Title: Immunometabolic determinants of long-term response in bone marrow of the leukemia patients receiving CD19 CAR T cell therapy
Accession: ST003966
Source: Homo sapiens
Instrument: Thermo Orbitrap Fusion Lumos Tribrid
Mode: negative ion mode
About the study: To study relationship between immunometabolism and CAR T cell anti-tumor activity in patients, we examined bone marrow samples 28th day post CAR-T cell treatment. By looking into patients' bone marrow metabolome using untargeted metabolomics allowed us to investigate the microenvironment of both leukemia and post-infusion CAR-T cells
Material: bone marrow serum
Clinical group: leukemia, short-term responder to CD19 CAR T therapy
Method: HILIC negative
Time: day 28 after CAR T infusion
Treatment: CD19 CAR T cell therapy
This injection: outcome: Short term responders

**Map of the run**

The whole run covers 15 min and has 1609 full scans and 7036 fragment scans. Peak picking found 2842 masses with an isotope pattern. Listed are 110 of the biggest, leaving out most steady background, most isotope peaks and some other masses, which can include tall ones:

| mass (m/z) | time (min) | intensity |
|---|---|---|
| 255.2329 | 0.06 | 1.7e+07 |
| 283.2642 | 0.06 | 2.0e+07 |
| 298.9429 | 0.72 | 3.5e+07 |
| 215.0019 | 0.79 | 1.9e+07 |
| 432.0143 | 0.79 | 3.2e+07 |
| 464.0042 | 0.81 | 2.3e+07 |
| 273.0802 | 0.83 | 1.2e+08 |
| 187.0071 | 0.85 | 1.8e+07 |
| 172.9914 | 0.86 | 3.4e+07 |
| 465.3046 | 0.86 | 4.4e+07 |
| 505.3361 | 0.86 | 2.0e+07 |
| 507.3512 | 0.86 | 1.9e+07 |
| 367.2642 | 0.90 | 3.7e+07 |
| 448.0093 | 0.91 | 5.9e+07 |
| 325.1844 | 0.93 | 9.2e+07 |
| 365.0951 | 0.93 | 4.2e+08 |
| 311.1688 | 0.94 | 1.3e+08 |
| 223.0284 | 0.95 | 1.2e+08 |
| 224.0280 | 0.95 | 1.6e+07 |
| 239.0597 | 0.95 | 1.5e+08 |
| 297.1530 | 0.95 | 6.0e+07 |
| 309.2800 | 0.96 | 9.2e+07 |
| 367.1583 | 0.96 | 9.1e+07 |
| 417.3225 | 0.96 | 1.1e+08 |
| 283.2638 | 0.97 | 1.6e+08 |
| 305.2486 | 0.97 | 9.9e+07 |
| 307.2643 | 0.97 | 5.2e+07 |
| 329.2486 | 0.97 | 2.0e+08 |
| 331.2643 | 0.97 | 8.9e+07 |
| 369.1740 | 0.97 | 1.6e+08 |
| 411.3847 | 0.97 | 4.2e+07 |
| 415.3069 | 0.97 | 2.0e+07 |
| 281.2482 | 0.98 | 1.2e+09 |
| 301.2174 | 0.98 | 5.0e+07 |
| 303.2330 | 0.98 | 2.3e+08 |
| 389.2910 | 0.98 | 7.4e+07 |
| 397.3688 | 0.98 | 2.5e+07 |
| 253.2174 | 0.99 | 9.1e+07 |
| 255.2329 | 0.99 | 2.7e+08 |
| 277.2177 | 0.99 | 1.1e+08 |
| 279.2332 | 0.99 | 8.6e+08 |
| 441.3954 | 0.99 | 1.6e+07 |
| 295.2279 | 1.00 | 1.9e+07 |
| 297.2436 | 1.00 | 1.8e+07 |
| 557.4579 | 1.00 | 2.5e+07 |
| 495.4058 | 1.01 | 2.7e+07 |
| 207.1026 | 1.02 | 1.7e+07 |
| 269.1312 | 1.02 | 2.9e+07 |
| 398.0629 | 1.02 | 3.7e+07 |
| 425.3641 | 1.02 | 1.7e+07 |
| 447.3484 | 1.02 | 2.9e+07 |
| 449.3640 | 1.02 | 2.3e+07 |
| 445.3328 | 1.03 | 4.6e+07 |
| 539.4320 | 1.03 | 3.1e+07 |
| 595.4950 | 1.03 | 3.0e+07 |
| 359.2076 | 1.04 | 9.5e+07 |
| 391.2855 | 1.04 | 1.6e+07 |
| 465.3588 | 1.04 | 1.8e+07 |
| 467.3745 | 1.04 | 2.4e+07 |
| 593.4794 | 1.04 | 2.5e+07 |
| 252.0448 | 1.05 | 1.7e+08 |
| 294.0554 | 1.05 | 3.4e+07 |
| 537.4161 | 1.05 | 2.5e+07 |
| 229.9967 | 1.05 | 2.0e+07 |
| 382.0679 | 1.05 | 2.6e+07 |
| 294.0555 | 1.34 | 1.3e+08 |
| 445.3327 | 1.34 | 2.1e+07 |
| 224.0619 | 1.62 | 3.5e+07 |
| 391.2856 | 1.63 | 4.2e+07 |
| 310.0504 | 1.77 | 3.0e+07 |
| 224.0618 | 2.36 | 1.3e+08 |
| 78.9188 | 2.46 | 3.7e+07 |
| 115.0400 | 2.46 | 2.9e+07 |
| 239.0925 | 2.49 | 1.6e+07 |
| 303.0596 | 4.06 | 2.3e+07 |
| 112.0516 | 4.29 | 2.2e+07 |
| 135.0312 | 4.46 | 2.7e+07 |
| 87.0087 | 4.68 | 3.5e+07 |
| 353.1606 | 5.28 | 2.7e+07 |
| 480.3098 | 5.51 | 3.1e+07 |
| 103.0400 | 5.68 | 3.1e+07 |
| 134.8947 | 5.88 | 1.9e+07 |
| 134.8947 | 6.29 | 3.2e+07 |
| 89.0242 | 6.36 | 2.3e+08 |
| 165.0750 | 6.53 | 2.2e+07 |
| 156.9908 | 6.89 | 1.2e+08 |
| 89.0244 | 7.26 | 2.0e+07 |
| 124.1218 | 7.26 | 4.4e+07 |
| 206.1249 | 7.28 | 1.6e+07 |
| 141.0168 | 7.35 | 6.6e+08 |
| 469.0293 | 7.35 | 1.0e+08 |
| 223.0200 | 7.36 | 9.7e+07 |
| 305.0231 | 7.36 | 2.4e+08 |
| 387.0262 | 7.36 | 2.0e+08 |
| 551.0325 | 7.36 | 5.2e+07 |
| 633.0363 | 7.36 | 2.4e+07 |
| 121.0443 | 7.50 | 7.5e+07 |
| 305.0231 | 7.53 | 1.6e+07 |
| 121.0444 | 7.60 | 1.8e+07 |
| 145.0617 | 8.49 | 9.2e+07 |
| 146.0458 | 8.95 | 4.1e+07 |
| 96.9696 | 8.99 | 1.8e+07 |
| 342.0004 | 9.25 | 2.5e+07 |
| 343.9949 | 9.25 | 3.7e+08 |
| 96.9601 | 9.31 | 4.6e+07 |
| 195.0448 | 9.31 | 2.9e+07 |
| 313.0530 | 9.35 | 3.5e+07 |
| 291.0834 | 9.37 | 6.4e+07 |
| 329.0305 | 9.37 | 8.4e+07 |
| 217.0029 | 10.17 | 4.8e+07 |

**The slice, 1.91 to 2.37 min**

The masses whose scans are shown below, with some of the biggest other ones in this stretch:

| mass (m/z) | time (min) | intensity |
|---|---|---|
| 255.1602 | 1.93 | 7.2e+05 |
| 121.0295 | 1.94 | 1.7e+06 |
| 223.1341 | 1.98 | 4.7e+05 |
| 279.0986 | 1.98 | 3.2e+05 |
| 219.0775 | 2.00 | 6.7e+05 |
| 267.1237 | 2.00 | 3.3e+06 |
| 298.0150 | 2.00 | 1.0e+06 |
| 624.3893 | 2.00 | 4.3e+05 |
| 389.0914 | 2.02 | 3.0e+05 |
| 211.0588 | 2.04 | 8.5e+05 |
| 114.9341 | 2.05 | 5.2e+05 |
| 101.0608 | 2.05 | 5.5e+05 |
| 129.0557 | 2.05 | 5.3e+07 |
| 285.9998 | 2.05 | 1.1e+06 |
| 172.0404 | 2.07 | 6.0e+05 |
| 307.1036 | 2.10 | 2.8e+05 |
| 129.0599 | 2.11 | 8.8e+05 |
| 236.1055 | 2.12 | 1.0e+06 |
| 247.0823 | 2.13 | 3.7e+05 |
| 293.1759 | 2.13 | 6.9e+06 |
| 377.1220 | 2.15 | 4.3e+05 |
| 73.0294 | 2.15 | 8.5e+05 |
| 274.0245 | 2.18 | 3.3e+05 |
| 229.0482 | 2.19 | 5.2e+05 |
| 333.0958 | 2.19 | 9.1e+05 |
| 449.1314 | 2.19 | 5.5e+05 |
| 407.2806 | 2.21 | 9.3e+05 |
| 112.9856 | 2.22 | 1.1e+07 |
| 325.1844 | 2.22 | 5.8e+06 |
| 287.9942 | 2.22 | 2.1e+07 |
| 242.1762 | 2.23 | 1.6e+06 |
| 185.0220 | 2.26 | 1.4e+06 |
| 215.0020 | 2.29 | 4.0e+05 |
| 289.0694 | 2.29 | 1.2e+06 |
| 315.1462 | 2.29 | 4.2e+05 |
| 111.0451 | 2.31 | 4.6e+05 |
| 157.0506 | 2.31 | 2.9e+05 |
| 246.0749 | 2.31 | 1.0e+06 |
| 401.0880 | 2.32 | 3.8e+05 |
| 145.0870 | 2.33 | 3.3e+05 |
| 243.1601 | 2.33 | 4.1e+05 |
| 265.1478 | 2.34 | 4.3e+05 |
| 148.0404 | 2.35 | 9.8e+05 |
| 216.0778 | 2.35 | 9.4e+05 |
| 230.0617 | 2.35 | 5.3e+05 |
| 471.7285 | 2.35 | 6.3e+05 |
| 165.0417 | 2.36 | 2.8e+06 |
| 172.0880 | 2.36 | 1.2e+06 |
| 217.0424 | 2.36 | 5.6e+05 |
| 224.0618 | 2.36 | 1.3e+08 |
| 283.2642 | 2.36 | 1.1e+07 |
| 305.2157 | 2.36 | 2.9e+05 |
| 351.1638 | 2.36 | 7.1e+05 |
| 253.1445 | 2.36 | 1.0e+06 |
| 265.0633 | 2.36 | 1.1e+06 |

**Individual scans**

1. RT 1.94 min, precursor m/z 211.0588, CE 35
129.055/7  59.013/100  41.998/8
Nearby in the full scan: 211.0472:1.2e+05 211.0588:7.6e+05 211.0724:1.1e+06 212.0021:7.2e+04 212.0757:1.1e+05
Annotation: Ion formula probably C8H12NaO5-. This ion alone may not settle the call. The spectrum may be mixed.
Peak assignments: 59.013 = C2H3O2-; 129.055 = C6H9O3- loss of C2H3NaO2

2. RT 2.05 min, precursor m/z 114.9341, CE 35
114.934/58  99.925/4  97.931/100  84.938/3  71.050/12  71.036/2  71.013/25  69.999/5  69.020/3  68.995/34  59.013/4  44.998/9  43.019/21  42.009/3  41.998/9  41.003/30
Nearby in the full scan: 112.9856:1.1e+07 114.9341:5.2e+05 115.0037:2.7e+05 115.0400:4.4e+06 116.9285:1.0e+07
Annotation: Not annotated. The spectrum may be mixed.

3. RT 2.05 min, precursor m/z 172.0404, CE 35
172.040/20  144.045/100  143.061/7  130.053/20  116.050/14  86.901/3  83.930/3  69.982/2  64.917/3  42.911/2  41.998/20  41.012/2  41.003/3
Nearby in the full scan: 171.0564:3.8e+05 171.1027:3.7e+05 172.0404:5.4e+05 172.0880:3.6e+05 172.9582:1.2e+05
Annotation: Ion C10H6NO2-, likely [M-H]- of C10H7NO2; structure open.
Peak assignments: 41.998 = CNO-; 116.050 = C8H6N- loss of C2O2; 144.045 = C9H6NO- loss of CO; 172.040 = C10H6NO2- precursor
Chance of each structure for C10H7NO2 [M-H]-: N-Phenylmaleimide, O=C1C=CC(=O)N1c1ccccc1 0.11; 2-(2-oxo-1H-indol-3-ylidene)acetaldehyde, O=CC=C1C(=O)Nc2ccccc21 0.04; 2-oxo-1H-quinoline-4-carbaldehyde, O=Cc1cc(=O)[nH]c2ccccc12 0.03; O=Cc1cc2ccccc2[nH]c1=O 0.03; other 0.79

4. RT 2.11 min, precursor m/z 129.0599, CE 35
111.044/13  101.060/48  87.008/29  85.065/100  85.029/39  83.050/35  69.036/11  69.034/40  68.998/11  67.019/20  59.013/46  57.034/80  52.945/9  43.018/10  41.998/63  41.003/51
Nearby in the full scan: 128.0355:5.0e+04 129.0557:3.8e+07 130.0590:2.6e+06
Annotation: No annotation. The spectrum may be mixed.

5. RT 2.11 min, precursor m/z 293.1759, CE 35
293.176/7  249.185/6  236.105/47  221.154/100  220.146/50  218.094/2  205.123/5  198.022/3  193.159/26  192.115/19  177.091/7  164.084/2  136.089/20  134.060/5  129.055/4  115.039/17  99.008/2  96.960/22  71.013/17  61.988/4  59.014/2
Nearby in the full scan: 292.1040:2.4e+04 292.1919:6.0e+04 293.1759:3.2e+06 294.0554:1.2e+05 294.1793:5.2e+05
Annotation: [M-H]- of C17H26O4; probably CC(C)(C)C1=CC(O)(CCC(=O)O)C=C(C(C)(C)C)C1=O or a near isomer.
Peak assignments: 71.013 = C3H3O2-; 115.039 = C5H7O3-; 136.089 = C9H12O-•; 177.091 = C11H13O2-; 192.115 = C12H16O2-•; 193.159 = C13H21O-; 205.123 = C13H17O2- loss of C4H8O2; 220.146 = C14H20O2-•; 221.154 = C14H21O2- loss of C3H4O2; 236.105 = C13H16O4-•; 249.185 = C16H25O2- loss of CO2; 293.176 = C17H25O4- precursor
Chance of each structure for C17H26O4 [M-H]-: CC(C)(C)C1=CC(O)(CCC(=O)O)C=C(C(C)(C)C)C1=O 0.48; other 0.52

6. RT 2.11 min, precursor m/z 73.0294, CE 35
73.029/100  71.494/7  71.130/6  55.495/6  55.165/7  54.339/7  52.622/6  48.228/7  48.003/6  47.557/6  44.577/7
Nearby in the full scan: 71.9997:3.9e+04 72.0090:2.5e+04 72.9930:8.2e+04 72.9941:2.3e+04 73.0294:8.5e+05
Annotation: The ion is C3H5O2-. This scan alone may not settle the call.

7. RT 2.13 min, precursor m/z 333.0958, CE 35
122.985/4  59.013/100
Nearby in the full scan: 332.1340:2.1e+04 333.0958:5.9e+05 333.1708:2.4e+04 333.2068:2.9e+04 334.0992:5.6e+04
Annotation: Small ions: 59.013 C2H3O2-. Ranked ion formulas (unconfirmed): C10H22O10P- 0.75.

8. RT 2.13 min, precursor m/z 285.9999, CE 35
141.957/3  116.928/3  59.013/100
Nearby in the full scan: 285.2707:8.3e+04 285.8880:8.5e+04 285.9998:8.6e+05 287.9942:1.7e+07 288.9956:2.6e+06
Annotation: Small ions: 59.013 C2H3O2-. Ranked ion formulas (unconfirmed): C6H10ClN3O6P- 0.13; C5H10N3O7P2- 0.11.

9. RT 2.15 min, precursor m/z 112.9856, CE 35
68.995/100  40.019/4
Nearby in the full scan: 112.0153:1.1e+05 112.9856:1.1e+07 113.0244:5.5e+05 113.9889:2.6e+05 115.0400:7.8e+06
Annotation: [M-H]- of C2HF3O2; a weak lead is Trifluoroacetic acid, O=C(O)C(F)(F)F or something close to it.
Peak assignments: 68.995 = CF3- loss of CO2
Chance of each structure for C2HF3O2 [M-H]-: Trifluoroacetic acid, O=C(O)C(F)(F)F 0.49; other 0.51

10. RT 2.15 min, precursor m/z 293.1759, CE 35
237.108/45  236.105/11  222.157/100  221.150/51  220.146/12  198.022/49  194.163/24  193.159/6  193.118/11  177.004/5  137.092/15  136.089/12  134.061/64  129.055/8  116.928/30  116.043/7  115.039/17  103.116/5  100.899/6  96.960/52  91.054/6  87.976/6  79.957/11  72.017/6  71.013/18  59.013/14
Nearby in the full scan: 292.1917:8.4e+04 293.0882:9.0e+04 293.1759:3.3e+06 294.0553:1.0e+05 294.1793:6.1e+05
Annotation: Ion formula probably C17H25O4-. Some main peaks are unassigned, so the spectrum may be mixed.

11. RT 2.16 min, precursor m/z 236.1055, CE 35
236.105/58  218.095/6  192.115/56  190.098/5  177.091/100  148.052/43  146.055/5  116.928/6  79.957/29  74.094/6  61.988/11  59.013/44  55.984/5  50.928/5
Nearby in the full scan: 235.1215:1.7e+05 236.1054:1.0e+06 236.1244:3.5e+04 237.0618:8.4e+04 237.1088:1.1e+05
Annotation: Precursor loses CO2 to 192.115. Small ions: 59.013 C2H3O2-. Ranked ion formulas (unconfirmed): C9H19NO4P- 0.18.

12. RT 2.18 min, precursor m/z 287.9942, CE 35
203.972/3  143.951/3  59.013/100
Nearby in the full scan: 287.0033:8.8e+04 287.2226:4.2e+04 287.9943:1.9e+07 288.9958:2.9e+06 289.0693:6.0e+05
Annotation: Small ions: 59.013 C2H3O2-. Ranked ion formulas (unconfirmed): C8H8N3O5P2- 0.44.

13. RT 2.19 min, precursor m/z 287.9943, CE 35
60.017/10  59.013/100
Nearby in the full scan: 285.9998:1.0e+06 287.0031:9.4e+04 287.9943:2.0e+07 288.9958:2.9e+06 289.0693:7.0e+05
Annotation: Small ions: 59.013 C2H3O2-. Ranked ion formulas (unconfirmed): C8H8N3O5P2- 0.36.

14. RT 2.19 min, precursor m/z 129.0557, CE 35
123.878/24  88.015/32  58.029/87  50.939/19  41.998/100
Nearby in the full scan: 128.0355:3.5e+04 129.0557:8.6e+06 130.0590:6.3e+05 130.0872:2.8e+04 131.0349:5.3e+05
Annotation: The ion is C6H9O3-. Some main peaks are unassigned, so the spectrum may be mixed.

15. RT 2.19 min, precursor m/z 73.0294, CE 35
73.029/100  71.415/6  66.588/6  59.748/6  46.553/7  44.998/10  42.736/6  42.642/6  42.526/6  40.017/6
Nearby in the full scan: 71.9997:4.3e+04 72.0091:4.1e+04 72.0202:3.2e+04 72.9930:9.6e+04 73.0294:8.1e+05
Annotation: The ion is C3H5O2-. This scan alone may not settle the call.

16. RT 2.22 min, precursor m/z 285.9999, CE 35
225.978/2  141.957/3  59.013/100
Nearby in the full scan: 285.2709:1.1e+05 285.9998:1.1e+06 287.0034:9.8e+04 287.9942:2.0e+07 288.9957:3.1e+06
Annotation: Small ions: 59.013 C2H3O2-. Ranked ion formulas (unconfirmed): C6H10ClN3O6P- 0.19; C5H10N3O7P2- 0.12.

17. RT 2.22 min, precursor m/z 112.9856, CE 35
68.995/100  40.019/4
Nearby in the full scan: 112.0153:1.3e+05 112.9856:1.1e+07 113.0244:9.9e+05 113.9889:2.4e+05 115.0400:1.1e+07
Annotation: [M-H]- of C2HF3O2; a weak lead is Trifluoroacetic acid, O=C(O)C(F)(F)F or something close to it.
Peak assignments: 68.995 = CF3- loss of CO2
Chance of each structure for C2HF3O2 [M-H]-: Trifluoroacetic acid, O=C(O)C(F)(F)F 0.49; other 0.51

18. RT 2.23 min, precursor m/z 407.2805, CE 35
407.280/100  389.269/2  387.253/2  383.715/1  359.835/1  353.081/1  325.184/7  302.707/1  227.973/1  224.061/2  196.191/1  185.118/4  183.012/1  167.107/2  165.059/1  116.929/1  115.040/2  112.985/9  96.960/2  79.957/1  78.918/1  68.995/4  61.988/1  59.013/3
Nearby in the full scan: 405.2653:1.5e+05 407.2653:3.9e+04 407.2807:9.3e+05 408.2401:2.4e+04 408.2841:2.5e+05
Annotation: Precursor loses H2O to 389.269. Small ions: 167.107 C10H15O2-, 115.040 C5H7O3-, 59.013 C2H3O2-.

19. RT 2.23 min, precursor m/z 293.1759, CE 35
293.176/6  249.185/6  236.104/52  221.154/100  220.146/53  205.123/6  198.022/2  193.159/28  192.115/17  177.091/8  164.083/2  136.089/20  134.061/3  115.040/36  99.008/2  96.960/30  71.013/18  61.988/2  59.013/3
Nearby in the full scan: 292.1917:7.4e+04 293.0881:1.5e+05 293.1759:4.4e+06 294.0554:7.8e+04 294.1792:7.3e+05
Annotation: [M-H]- of C17H26O4; probably CC(C)(C)C1=CC(O)(CCC(=O)O)C=C(C(C)(C)C)C1=O or a near isomer. Likely class: Prenol lipids.
Peak assignments: 71.013 = C3H3O2-; 115.040 = C5H7O3-; 136.089 = C9H12O-•; 177.091 = C11H13O2-; 192.115 = C12H16O2-•; 193.159 = C13H21O-; 205.123 = C13H17O2- loss of C4H8O2; 220.146 = C14H20O2-•; 221.154 = C14H21O2- loss of C3H4O2; 236.104 = C13H16O4-•; 249.185 = C16H25O2- loss of CO2; 293.176 = C17H25O4- precursor
Chance of each structure for C17H26O4 [M-H]-: CC(C)(C)C1=CC(O)(CCC(=O)O)C=C(C(C)(C)C)C1=O 0.48; other 0.52

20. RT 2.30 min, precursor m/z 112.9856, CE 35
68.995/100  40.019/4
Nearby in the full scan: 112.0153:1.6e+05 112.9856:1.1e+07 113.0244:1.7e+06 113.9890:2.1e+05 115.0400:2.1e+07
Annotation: [M-H]- of C2HF3O2; best candidate, uncertain: Trifluoroacetic acid, O=C(O)C(F)(F)F. Likely class: Carboxylic acids and derivatives.
Peak assignments: 68.995 = CF3- loss of CO2
Chance of each structure for C2HF3O2 [M-H]-: Trifluoroacetic acid, O=C(O)C(F)(F)F 0.66; other 0.34

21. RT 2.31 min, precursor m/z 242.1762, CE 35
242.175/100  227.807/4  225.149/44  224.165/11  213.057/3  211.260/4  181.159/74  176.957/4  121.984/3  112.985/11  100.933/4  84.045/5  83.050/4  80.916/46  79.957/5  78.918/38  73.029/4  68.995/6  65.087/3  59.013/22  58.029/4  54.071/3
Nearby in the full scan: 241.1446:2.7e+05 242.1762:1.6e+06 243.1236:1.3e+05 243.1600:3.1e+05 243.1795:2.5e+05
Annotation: Ion C13H24NO3-, likely [M-H]- of C13H25NO3; structure open.
Peak assignments: 58.029 = C2H4NO-; 59.013 = C2H3O2-; 73.029 = C3H5O2-; 83.050 = C5H7O-; 84.045 = C4H6NO-; 181.159 = C12H21O- loss of CH3NO2; 224.165 = C13H22NO2- loss of H2O; 225.149 = C13H21O3- loss of NH3; 242.175 = C13H24NO3- precursor
Chance of each structure for C13H25NO3 [M-H]-: 13-amino-13-oxotridecanoic acid, NC(=O)CCCCCCCCCCCC(=O)O (in silico) 0.15; 3-(2-amino-2-oxoethyl)-6-methyl-5-propan-2-ylheptanoic acid, CC(C)C(CC(CC(N)=O)CC(=O)O)C(C)C 0.04; other 0.81

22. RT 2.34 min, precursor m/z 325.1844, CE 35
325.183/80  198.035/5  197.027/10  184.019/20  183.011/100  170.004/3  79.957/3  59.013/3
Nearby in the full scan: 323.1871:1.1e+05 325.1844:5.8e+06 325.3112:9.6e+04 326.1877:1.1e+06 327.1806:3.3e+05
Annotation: [M-H]- of C18H30O3S; a weak lead is 4-dodecan-6-ylbenzenesulfonic acid, CCCCCCC(CCCCC)c1ccc(S(=O)(=O)O)cc1 or something close to it. Likely class: Benzene and substituted derivatives.
Peak assignments: 183.011 = C8H7O3S-; 184.019 = C8H8O3S-•; 197.027 = C9H9O3S-; 325.183 = C18H29O3S- precursor

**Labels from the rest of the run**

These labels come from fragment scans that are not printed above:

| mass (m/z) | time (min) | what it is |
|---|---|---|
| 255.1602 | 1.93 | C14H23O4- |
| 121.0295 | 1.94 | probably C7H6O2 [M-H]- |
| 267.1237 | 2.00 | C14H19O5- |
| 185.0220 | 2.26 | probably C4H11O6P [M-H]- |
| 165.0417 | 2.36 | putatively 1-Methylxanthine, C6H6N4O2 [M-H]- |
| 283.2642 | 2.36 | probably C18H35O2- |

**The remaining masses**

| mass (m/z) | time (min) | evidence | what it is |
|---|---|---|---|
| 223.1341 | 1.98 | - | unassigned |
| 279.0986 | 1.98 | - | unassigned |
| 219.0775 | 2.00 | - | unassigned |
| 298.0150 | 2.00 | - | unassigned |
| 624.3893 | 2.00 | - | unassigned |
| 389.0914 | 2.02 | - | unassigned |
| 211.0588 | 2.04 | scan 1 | tentatively C8H12NaO5- (the spectrum may be mixed) |
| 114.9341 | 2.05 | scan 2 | unassigned |
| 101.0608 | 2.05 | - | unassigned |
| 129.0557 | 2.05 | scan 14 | probably C6H9O3- (the spectrum may be mixed) |
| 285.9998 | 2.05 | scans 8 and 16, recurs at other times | unassigned (perhaps background, or a peak's tail) |
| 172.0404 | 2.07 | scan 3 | probably C10H7NO2 [M-H]- |
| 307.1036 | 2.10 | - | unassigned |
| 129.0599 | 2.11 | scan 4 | unassigned |
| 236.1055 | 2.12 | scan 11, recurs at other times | unassigned (perhaps background, or a peak's tail) |
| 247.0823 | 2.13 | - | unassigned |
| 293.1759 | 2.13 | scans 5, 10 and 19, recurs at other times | likely CC(C)(C)C1=CC(O)(CCC(=O)O)C=C(C(C)(C)C)C1=O or an isomer, C17H26O4 [M-H]-, usually a lab contaminant (perhaps background, or a peak's tail) |
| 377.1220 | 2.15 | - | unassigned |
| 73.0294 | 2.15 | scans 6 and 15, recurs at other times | probably C3H5O2- (perhaps background, or a peak's tail) |
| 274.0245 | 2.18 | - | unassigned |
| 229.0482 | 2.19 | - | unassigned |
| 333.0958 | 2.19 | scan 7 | unassigned |
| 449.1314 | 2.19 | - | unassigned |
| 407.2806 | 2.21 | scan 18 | unassigned |
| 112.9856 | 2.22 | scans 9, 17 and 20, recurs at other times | tentatively Trifluoroacetic acid or an isomer, C2HF3O2 [M-H]-, usually a lab contaminant (perhaps background, or a peak's tail) |
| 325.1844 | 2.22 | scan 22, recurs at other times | tentatively 4-dodecan-6-ylbenzenesulfonic acid or an isomer, C18H30O3S [M-H]-, usually a lab contaminant (perhaps background, or a peak's tail) |
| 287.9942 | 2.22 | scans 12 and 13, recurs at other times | unassigned (perhaps background, or a peak's tail) |
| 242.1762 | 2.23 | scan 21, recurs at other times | probably C13H25NO3 [M-H]- (perhaps background, or a peak's tail) |
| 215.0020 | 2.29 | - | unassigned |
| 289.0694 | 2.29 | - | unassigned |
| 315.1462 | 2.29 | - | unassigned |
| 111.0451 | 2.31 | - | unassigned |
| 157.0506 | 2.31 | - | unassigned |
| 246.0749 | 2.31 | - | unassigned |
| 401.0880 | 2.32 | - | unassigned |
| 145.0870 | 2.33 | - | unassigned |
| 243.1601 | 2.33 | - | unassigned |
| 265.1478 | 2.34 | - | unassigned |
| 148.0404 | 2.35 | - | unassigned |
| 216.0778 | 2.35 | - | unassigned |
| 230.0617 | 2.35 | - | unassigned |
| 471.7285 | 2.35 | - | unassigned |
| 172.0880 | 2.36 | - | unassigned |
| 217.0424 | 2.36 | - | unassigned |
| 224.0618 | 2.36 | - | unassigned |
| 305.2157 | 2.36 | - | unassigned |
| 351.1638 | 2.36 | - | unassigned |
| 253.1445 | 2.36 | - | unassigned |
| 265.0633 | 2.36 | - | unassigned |